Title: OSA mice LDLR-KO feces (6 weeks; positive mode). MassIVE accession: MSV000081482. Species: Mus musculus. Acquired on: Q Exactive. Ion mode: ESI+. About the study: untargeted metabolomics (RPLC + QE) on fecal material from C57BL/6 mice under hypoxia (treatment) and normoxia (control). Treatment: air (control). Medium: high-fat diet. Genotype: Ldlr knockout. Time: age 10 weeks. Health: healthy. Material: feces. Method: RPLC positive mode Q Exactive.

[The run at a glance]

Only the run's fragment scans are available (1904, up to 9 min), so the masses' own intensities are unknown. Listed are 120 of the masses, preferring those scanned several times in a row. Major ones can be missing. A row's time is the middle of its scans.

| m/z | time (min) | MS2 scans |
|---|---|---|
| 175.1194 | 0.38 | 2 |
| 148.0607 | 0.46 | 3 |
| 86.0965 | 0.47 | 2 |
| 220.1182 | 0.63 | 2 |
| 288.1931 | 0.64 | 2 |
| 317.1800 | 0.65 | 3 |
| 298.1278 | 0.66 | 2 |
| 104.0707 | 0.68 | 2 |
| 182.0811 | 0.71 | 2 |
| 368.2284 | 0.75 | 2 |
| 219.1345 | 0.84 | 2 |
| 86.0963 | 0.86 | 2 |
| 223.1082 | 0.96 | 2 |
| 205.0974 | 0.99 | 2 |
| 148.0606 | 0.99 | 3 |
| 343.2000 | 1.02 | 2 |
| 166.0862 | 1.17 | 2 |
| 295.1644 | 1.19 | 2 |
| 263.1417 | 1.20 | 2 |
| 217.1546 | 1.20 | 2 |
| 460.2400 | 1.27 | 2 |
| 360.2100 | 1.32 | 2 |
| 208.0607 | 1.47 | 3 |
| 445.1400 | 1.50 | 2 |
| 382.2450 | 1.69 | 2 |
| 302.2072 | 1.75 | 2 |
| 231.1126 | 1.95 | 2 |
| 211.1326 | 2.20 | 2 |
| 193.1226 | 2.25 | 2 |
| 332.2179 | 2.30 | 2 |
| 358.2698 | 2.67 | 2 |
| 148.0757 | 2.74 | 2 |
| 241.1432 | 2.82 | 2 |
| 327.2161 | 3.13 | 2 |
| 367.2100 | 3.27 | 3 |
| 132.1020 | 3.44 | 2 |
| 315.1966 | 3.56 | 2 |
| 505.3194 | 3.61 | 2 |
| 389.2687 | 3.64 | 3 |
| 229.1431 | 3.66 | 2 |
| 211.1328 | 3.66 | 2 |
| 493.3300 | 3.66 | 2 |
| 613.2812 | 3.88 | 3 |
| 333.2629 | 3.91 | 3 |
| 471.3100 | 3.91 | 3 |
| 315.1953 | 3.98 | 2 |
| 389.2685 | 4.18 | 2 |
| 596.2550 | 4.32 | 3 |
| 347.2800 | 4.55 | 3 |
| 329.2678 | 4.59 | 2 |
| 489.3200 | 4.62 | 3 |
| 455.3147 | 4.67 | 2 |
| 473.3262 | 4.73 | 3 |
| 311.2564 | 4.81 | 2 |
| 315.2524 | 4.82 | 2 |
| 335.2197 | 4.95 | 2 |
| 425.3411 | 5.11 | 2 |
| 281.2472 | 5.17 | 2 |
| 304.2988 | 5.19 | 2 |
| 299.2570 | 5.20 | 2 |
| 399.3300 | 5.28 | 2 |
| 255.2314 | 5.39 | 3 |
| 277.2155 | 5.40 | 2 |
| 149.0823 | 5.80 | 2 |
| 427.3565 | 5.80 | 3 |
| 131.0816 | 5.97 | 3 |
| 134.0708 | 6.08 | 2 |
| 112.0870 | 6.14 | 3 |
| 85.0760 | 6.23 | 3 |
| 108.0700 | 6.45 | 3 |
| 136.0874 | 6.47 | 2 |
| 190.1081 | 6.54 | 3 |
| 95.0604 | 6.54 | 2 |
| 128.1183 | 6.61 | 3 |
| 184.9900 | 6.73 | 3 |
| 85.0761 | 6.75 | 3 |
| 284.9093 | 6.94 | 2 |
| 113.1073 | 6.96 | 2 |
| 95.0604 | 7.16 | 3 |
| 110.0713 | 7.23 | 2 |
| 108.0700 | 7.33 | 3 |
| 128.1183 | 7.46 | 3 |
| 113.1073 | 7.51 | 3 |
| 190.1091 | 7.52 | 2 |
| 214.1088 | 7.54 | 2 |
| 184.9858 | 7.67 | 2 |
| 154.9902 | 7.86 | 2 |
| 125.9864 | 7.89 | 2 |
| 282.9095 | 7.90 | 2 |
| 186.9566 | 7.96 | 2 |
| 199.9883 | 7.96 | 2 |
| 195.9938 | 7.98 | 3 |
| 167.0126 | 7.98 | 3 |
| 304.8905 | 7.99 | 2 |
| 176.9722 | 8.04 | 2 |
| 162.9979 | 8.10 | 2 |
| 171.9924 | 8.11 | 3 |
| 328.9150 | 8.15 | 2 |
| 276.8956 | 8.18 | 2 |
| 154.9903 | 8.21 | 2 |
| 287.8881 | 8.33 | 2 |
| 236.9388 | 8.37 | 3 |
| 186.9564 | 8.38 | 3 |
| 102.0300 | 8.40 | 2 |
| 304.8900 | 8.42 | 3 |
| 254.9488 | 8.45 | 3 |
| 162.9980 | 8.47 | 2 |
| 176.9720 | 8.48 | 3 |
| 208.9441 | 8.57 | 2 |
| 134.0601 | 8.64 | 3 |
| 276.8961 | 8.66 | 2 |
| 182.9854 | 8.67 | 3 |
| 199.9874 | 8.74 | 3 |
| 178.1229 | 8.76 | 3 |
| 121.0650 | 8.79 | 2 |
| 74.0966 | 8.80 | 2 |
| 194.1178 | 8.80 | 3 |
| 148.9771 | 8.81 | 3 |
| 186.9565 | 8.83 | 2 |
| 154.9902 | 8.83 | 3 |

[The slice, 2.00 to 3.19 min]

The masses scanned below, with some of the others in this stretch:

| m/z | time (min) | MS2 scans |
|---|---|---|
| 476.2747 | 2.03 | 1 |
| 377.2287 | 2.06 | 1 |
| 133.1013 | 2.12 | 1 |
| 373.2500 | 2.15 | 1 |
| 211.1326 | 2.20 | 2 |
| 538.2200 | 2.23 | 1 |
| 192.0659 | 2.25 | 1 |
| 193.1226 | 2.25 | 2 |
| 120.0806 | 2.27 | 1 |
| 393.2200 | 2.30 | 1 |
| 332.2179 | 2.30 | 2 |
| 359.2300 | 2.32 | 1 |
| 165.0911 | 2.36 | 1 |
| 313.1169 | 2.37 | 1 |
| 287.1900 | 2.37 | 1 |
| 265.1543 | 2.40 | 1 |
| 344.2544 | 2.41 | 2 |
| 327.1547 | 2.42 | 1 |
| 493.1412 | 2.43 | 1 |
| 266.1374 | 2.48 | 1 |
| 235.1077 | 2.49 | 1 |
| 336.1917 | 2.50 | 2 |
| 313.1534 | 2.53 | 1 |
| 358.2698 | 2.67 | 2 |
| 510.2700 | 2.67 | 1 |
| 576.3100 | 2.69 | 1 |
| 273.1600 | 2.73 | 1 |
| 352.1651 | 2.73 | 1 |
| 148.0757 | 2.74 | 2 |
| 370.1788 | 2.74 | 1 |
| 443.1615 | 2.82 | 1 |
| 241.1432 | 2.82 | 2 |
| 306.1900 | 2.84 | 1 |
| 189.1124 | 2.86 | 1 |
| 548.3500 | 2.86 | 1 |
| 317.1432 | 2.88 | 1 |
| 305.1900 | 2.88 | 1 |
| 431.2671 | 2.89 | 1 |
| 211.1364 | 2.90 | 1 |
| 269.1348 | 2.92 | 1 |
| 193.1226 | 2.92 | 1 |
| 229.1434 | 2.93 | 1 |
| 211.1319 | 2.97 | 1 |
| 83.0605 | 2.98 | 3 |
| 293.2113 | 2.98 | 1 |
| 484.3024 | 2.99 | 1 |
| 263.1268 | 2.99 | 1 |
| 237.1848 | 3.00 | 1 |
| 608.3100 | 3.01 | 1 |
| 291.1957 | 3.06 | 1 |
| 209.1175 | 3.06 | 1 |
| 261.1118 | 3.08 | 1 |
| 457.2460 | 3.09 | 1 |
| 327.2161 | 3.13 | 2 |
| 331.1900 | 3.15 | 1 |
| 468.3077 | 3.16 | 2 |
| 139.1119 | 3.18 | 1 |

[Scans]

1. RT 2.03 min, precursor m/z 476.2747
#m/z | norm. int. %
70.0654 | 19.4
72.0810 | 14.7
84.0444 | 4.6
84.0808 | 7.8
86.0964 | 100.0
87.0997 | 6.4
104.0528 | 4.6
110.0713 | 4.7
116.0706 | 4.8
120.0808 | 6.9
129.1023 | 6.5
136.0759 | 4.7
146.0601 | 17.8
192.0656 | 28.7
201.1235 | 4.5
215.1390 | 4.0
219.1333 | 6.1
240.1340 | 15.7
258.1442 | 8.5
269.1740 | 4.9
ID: By mass alone: 120.0808 C8H10N+, 86.0964 C5H12N+, 84.0808 C5H10N+, 72.0810 C4H10N+, 70.0654 C4H8N+.

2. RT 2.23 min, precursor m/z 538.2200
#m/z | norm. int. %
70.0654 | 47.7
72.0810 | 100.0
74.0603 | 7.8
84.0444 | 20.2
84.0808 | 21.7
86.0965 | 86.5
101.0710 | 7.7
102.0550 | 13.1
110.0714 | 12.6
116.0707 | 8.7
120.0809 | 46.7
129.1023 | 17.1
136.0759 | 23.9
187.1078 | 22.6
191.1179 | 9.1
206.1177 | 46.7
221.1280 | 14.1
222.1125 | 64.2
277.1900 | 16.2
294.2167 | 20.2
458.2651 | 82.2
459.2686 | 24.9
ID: Likely formula C25H35N3O8S ([M+H]+, ion C25H36N3O8S+). Confidence 0.88.
Annotated peaks: m/z 70.0654 C4H8N+; m/z 72.0810 C4H10N+; m/z 74.0603 C3H8NO+; m/z 84.0444 C4H6NO+; m/z 84.0808 C5H10N+; m/z 86.0965 C5H12N+; m/z 101.0710 C4H9N2O+; m/z 102.0550 C4H8NO2+; m/z 110.0714 C5H8N3+; m/z 116.0707 C5H10NO2+; m/z 120.0809 C8H10N+; m/z 129.1023 C6H13N2O+; m/z 136.0759 C8H10NO+; m/z 187.1078 C8H15N2O3+; m/z 191.1179 C11H15N2O+; m/z 206.1177 C12H16NO2+; m/z 221.1280 C12H17N2O2+; m/z 222.1125 C12H16NO3+; m/z 277.1900 C16H25N2O2+; m/z 294.2167 C16H28N3O2+; m/z 458.2651 C25H36N3O5+ (loss of SO3)

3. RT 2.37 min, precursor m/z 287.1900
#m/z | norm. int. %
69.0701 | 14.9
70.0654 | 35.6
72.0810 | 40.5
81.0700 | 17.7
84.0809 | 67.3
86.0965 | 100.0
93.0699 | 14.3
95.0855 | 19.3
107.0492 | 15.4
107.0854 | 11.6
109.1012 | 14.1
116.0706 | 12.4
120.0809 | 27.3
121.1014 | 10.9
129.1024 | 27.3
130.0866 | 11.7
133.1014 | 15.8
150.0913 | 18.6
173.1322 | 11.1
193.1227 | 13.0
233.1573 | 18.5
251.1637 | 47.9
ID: Losses from the precursor: 3 H2O to 233.1573. By mass alone: 109.1012 C8H13+, 107.0854 C8H11+, 95.0855 C7H11+, 93.0699 C7H9+, 86.0965 C5H12N+, 84.0809 C5H10N+, 81.0700 C6H9+, 72.0810 C4H10N+, 70.0654 C4H8N+, 69.0701 C5H9+.

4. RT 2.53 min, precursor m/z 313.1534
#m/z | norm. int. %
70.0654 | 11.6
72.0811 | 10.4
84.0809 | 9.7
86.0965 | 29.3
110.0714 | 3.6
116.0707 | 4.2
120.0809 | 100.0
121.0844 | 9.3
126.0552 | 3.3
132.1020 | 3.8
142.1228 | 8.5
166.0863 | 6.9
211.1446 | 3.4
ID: [M+H]+ of C18H20N2O3; a weak lead is Phe-Phe, NC(Cc1ccccc1)C(=O)NC(Cc1ccccc1)C(=O)O or something close to it. Confidence 0.60. Class: Carboxylic acids and derivatives. This scan alone may not settle the call.
Annotated peaks: m/z 70.0654 C4H8N+; m/z 72.0811 C4H10N+; m/z 84.0809 C5H10N+; m/z 86.0965 C5H12N+; m/z 116.0707 C5H10NO2+ (loss of C13H11NO); m/z 120.0809 C8H10N+ (loss of C10H11NO3); m/z 142.1228 C8H16NO+ (loss of C10H5NO2); m/z 166.0863 C9H12NO2+ (loss of C9H9NO)

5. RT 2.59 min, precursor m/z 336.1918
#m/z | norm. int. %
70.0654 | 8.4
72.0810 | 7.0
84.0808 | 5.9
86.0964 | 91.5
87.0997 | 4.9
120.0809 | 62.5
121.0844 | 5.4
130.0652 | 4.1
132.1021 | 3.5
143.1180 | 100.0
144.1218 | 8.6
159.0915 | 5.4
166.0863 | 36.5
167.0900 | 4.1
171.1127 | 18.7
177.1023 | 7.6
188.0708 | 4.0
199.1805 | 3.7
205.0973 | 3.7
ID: [M+H]+ of C17H25N3O4; a weak lead is Gly-Leu-Phe, CC(C)CC(NC(=O)CN)C(=O)NC(Cc1ccccc1)C(=O)O or something close to it. Confidence 0.51.
Ranked candidates for C17H25N3O4 [M+H]+: Gly-Leu-Phe, CC(C)CC(NC(=O)CN)C(=O)NC(Cc1ccccc1)C(=O)O 0.29; Gly-Phe-Leu, CC(C)CC(NC(=O)C(Cc1ccccc1)NC(=O)CN)C(=O)O 0.05; Gly-Phe-Ile, CCC(C)C(NC(=O)C(Cc1ccccc1)NC(=O)CN)C(=O)O 0.05; Gly-Ile-Phe, CCC(C)C(NC(=O)CN)C(=O)NC(Cc1ccccc1)C(=O)O 0.05; not listed 0.56
Annotated peaks: m/z 70.0654 C4H8N+; m/z 72.0810 C4H10N+; m/z 84.0808 C5H10N+; m/z 86.0964 C5H12N+; m/z 120.0809 C8H10N+; m/z 130.0652 C9H8N+; m/z 143.1180 C7H15N2O+ (loss of C10H11NO3); m/z 159.0915 C10H11N2+ (loss of C7H15NO4); m/z 166.0863 C9H12NO2+ (loss of C8H14N2O2); m/z 171.1127 C8H15N2O2+ (loss of C9H11NO2); m/z 177.1023 C10H13N2O+ (loss of C7H13NO3); m/z 188.0708 C11H10NO2+ (loss of C6H16N2O2)

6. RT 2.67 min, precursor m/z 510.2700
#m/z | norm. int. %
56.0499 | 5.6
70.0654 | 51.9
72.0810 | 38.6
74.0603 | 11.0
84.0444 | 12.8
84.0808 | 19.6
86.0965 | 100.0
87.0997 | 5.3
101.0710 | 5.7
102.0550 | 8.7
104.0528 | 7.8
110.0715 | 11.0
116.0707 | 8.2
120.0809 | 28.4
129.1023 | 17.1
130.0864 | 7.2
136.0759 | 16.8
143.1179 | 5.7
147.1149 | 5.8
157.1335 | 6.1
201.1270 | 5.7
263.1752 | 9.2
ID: By mass alone: 120.0809 C8H10N+, 116.0707 C5H10NO2+, 102.0550 C4H8NO2+, 101.0710 C4H9N2O+, 86.0965 C5H12N+, 84.0808 C5H10N+, 84.0444 C4H6NO+, 74.0603 C3H8NO+, 72.0810 C4H10N+, 70.0654 C4H8N+, 56.0499 C3H6N+.

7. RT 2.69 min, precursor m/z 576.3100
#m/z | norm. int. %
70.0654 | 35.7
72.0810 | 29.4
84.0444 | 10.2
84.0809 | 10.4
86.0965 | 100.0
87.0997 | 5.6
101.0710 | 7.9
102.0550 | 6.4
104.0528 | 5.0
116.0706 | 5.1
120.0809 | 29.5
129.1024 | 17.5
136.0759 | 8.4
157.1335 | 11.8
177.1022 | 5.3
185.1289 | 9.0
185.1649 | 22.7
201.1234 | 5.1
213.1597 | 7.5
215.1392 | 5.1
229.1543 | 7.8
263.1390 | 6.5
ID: By mass alone: 120.0809 C8H10N+, 116.0706 C5H10NO2+, 102.0550 C4H8NO2+, 101.0710 C4H9N2O+, 86.0965 C5H12N+, 84.0809 C5H10N+, 84.0444 C4H6NO+, 72.0810 C4H10N+, 70.0654 C4H8N+.

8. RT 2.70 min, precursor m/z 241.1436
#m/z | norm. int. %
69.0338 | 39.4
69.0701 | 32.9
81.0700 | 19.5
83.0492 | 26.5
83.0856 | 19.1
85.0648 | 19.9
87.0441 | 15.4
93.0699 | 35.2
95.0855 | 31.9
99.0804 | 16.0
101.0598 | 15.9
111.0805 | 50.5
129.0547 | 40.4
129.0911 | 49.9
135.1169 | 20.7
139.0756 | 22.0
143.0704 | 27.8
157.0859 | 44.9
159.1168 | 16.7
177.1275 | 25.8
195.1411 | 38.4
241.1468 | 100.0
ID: Losses from the precursor: CH2O2 + H2O to 177.1275, C6H10O4 to 95.0855. By mass alone: 135.1169 C10H15+, 95.0855 C7H11+, 93.0699 C7H9+, 87.0441 C4H7O2+, 83.0856 C6H11+, 81.0700 C6H9+, 69.0701 C5H9+.

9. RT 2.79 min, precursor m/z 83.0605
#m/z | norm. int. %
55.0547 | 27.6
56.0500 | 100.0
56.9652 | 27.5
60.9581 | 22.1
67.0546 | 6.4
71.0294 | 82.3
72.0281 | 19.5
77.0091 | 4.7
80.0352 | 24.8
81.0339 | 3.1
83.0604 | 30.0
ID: Ion formula C4H7N2+; adduct and structure open. This scan alone may not settle the call.

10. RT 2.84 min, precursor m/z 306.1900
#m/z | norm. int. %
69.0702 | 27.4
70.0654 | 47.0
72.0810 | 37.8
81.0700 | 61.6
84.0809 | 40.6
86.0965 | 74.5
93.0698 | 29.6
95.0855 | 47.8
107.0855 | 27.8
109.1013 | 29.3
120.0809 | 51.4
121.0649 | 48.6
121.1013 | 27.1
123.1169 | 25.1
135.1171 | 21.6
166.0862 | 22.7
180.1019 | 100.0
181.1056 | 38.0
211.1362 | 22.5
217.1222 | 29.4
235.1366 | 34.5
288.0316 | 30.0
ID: Ion formula C14H28NO6+; adduct and structure open. This scan alone may not settle the call. Confidence 0.97.
Annotated peaks: m/z 69.0702 C5H9+; m/z 81.0700 C6H9+; m/z 93.0698 C7H9+; m/z 95.0855 C7H11+; m/z 107.0855 C8H11+; m/z 109.1013 C8H13+ (loss of C6H15NO6); m/z 121.0649 C8H9O+; m/z 123.1169 C9H15+ (loss of C5H13NO6); m/z 135.1171 C10H15+; m/z 166.0862 C9H12NO2+; m/z 217.1222 C14H17O2+

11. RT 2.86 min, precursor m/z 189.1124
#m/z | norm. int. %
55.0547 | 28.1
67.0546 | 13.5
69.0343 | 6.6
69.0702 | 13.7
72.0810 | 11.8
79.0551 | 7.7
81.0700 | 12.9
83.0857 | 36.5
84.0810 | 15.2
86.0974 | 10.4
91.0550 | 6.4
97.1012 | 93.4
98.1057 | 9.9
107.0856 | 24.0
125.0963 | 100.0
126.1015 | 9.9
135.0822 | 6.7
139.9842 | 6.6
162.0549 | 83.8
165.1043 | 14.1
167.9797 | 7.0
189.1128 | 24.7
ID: Losses from the precursor: CH2O2 + H2O to 125.0963. By mass alone: 97.1012 C7H13+, 86.0974 C5H12N+, 84.0810 C5H10N+, 83.0857 C6H11+, 81.0700 C6H9+, 72.0810 C4H10N+, 69.0702 C5H9+, 67.0546 C5H7+, 55.0547 C4H7+.

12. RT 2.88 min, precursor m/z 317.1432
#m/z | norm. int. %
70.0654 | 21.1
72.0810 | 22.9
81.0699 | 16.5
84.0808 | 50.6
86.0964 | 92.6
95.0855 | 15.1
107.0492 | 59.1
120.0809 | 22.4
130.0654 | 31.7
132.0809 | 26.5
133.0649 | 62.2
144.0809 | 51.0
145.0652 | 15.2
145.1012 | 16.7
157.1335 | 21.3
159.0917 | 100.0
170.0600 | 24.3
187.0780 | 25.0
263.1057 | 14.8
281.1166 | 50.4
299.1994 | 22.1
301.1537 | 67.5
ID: By mass alone: 145.1012 C11H13+, 144.0809 C10H10N+, 132.0809 C9H10N+, 130.0654 C9H8N+, 120.0809 C8H10N+, 95.0855 C7H11+, 86.0964 C5H12N+, 84.0808 C5H10N+, 81.0699 C6H9+, 72.0810 C4H10N+, 70.0654 C4H8N+. Candidate ion formulas, none certain: C18H19F2N2O+, score 0.10.

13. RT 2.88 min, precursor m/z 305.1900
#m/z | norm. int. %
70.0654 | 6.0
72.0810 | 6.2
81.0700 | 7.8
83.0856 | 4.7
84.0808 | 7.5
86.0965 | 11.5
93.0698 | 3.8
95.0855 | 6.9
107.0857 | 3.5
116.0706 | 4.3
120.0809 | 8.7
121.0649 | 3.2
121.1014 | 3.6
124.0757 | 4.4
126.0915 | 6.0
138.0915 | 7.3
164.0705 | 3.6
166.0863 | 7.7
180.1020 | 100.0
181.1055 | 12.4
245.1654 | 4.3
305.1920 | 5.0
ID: By mass alone: 95.0855 C7H11+, 86.0965 C5H12N+, 84.0808 C5H10N+, 81.0700 C6H9+, 72.0810 C4H10N+, 70.0654 C4H8N+.

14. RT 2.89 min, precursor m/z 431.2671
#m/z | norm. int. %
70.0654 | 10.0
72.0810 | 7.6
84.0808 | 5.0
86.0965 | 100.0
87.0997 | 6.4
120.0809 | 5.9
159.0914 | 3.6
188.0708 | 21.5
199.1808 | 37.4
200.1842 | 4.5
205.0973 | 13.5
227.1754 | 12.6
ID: Likely formula C23H34N4O4 ([M+H]+, ion C23H35N4O4+). Confidence 0.98. Class: Polypeptides.
Ranked candidates for C23H34N4O4 [M+H]+: CC(C)CC(N)C(=O)NC(CC(C)C)C(=O)NC(Cc1c[nH]c2ccccc12)C(=O)O 0.17; CCC(C)C(N)C(=O)NC(CC(C)C)C(=O)NC(Cc1c[nH]c2ccccc12)C(=O)O 0.12; CCC(C)C(NC(=O)C(N)CC(C)C)C(=O)NC(Cc1c[nH]c2ccccc12)C(=O)O 0.10; CCC(C)C(N)C(=O)NC(C(=O)NC(Cc1c[nH]c2ccccc12)C(=O)O)C(C)CC 0.08; not listed 0.53
Annotated peaks: m/z 70.0654 C4H8N+; m/z 72.0810 C4H10N+; m/z 84.0808 C5H10N+; m/z 86.0965 C5H12N+; m/z 120.0809 C8H10N+; m/z 188.0708 C11H10NO2+; m/z 199.1808 C11H23N2O+; m/z 205.0973 C11H13N2O2+; m/z 227.1754 C12H23N2O2+

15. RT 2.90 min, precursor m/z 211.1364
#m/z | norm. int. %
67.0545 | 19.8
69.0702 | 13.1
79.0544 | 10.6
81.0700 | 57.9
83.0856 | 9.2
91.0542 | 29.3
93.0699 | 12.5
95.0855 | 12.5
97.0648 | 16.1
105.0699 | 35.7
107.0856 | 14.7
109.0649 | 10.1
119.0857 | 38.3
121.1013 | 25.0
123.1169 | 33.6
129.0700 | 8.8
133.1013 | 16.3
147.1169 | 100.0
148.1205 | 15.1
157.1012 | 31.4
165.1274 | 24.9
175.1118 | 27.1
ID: By mass alone: 157.1012 C12H13+.

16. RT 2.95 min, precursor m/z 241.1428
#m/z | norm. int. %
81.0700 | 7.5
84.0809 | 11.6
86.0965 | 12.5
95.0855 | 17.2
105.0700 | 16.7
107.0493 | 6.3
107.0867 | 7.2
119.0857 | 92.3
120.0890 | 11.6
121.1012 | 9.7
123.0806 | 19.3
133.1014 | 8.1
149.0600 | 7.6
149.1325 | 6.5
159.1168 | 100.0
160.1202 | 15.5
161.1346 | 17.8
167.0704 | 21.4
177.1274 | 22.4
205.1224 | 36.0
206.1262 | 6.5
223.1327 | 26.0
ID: Losses from the precursor: H2O to 223.1327, 2 H2O to 205.1224, CH2O2 + H2O to 177.1274, C6H10O4 to 95.0855. By mass alone: 149.1325 C11H17+, 133.1014 C10H13+, 119.0857 C9H11+, 107.0867 C8H11+, 105.0700 C8H9+, 95.0855 C7H11+, 86.0965 C5H12N+, 84.0809 C5H10N+, 81.0700 C6H9+.

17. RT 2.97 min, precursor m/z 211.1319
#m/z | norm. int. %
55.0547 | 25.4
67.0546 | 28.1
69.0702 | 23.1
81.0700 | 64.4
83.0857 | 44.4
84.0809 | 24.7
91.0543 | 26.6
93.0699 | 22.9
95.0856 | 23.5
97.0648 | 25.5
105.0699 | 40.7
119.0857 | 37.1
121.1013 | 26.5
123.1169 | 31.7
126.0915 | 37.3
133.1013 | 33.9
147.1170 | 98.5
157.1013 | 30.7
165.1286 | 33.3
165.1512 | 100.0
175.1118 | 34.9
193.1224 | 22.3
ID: Losses from the precursor: H2O to 193.1224, 2 H2O to 175.1118, 3 H2O to 157.1013, CH2O2 + H2O to 147.1170. By mass alone: 147.1170 C11H15+, 133.1013 C10H13+, 123.1169 C9H15+, 119.0857 C9H11+, 105.0699 C8H9+, 95.0856 C7H11+, 93.0699 C7H9+, 91.0543 C7H7+, 83.0857 C6H11+, 81.0700 C6H9+, 69.0702 C5H9+, 67.0546 C5H7+, 55.0547 C4H7+.

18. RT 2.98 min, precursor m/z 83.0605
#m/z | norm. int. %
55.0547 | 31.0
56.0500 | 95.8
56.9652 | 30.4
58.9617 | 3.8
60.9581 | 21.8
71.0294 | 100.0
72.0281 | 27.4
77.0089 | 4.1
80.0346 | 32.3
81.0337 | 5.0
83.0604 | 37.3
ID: Ion formula C4H7N2+; adduct and structure open. This scan alone may not settle the call. Much of the strong signal is not assigned to this ion.

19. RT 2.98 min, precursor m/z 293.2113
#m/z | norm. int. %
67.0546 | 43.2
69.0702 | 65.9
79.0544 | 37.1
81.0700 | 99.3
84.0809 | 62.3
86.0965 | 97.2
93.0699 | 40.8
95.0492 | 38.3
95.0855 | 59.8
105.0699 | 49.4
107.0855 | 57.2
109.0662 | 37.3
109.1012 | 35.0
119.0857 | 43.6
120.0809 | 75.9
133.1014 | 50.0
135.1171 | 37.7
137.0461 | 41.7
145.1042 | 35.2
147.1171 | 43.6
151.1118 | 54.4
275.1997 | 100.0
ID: Losses from the precursor: H2O to 275.1997. By mass alone: 147.1171 C11H15+, 135.1171 C10H15+, 133.1014 C10H13+, 119.0857 C9H11+, 109.1012 C8H13+, 109.0662 C7H9O+, 107.0855 C8H11+, 105.0699 C8H9+, 95.0855 C7H11+, 93.0699 C7H9+, 86.0965 C5H12N+, 84.0809 C5H10N+, 81.0700 C6H9+, 79.0544 C6H7+, 69.0702 C5H9+, 67.0546 C5H7+.

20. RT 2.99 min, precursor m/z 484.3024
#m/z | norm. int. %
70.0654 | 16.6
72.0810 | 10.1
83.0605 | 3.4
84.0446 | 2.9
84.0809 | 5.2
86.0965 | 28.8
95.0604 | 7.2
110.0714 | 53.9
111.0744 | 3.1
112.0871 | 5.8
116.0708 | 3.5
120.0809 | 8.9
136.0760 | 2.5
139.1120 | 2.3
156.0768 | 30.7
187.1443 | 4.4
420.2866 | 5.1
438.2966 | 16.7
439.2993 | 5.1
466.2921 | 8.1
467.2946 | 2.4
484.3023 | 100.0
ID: Likely formula C24H41N3O7 ([M+H]+, ion C24H42N3O7+). Confidence 0.80. Class: Carboxylic acids and derivatives.
Annotated peaks: m/z 70.0654 C4H8N+; m/z 72.0810 C4H10N+; m/z 83.0605 C4H7N2+; m/z 84.0446 C4H6NO+; m/z 84.0809 C5H10N+; m/z 86.0965 C5H12N+; m/z 95.0604 C5H7N2+; m/z 110.0714 C5H8N3+; m/z 112.0871 C5H10N3+; m/z 116.0708 C5H10NO2+; m/z 120.0809 C8H10N+; m/z 136.0760 C8H10NO+; m/z 139.1120 C9H15O+; m/z 156.0768 C6H10N3O2+; m/z 187.1443 C9H19N2O2+; m/z 420.2866 C23H38N3O4+ (loss of CH2O2 + H2O); m/z 438.2966 C23H40N3O5+ (loss of CH2O2); m/z 466.2921 C24H40N3O6+ (loss of H2O); m/z 484.3023 C24H42N3O7+ (precursor)

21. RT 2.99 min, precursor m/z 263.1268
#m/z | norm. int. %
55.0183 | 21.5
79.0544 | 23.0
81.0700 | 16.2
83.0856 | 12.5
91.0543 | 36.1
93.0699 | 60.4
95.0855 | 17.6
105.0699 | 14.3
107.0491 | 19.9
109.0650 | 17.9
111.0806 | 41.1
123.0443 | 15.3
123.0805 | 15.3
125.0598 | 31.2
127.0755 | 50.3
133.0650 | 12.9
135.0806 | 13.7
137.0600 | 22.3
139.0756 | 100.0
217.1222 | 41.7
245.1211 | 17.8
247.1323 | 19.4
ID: Losses from the precursor: CH2O2 to 217.1222. By mass alone: 105.0699 C8H9+, 95.0855 C7H11+, 93.0699 C7H9+, 91.0543 C7H7+, 83.0856 C6H11+, 81.0700 C6H9+, 79.0544 C6H7+, 55.0183 C3H3O+.

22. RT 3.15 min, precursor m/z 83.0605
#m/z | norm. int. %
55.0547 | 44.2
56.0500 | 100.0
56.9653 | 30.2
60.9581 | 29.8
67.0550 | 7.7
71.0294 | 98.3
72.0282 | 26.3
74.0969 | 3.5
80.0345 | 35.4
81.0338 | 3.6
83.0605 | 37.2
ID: Ion formula C4H7N2+; adduct and structure open. This scan alone may not settle the call. Much of the strong signal is not assigned to this ion.

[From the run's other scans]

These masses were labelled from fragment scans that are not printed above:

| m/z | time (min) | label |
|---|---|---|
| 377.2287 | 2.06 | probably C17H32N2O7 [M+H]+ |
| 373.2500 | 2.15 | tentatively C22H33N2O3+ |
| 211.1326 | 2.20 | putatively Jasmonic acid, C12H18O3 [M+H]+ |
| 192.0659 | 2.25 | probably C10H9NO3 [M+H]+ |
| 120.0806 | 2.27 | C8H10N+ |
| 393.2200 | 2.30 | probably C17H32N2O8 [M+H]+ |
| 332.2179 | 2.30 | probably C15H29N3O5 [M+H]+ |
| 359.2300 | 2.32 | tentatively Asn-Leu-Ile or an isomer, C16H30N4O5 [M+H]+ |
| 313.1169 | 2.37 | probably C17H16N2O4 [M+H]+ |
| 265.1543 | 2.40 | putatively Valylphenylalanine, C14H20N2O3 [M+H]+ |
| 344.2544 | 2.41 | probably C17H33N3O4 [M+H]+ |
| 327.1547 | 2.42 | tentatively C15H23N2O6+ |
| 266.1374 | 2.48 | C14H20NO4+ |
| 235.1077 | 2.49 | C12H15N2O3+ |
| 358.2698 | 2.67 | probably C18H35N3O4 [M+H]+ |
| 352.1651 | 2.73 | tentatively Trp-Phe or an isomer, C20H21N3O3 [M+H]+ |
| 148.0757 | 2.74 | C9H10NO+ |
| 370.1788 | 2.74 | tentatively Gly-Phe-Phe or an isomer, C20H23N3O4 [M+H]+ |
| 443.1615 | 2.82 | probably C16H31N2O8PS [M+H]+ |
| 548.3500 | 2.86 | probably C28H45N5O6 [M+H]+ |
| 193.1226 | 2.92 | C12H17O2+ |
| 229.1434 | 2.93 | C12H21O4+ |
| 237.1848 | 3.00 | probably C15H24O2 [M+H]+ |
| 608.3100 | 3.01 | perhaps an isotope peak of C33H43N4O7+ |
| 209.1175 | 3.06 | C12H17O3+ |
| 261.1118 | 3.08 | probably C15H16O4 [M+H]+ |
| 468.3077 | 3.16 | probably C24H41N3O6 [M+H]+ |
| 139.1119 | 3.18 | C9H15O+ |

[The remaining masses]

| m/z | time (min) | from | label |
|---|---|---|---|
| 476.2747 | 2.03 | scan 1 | unknown |
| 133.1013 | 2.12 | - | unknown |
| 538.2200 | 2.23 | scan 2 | probably C25H35N3O8S [M+H]+ |
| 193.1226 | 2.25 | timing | probably [M+H-H2O]+ of the molecule that gives 211.1326 (putatively Jasmonic acid) |
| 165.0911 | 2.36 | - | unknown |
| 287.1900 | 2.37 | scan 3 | unknown |
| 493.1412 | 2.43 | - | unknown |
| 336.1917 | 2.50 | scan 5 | tentatively Gly-Leu-Phe or an isomer, C17H25N3O4 [M+H]+ |
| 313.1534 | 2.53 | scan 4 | tentatively Phe-Phe or an isomer, C18H20N2O3 [M+H]+ |
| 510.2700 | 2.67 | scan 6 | unknown |
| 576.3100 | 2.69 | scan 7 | unknown |
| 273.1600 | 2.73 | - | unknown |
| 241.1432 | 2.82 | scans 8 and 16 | unknown |
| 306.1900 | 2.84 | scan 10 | probably C14H28NO6+ |
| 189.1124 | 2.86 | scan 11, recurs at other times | unknown (perhaps background, or a peak's tail) |
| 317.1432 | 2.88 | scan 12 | unknown |
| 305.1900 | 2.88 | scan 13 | unknown |
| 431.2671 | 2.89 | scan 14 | probably C23H34N4O4 [M+H]+ |
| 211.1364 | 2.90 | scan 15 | unknown |
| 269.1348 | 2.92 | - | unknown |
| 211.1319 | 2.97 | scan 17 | unknown |
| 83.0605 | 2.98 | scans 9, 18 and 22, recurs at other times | probably C4H7N2+ (perhaps background, or a peak's tail) |
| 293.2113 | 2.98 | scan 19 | unknown |
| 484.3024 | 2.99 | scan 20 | probably C24H41N3O7 [M+H]+ |
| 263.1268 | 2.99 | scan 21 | unknown |
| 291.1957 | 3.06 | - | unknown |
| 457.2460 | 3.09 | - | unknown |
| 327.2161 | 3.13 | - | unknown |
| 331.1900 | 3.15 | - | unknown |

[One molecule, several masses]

- At 2.20 min, 2 masses probably come from one molecule, putatively Jasmonic acid (C12H18O3): 211.1326 [M+H]+ and 193.1226 [M+H-H2O]+.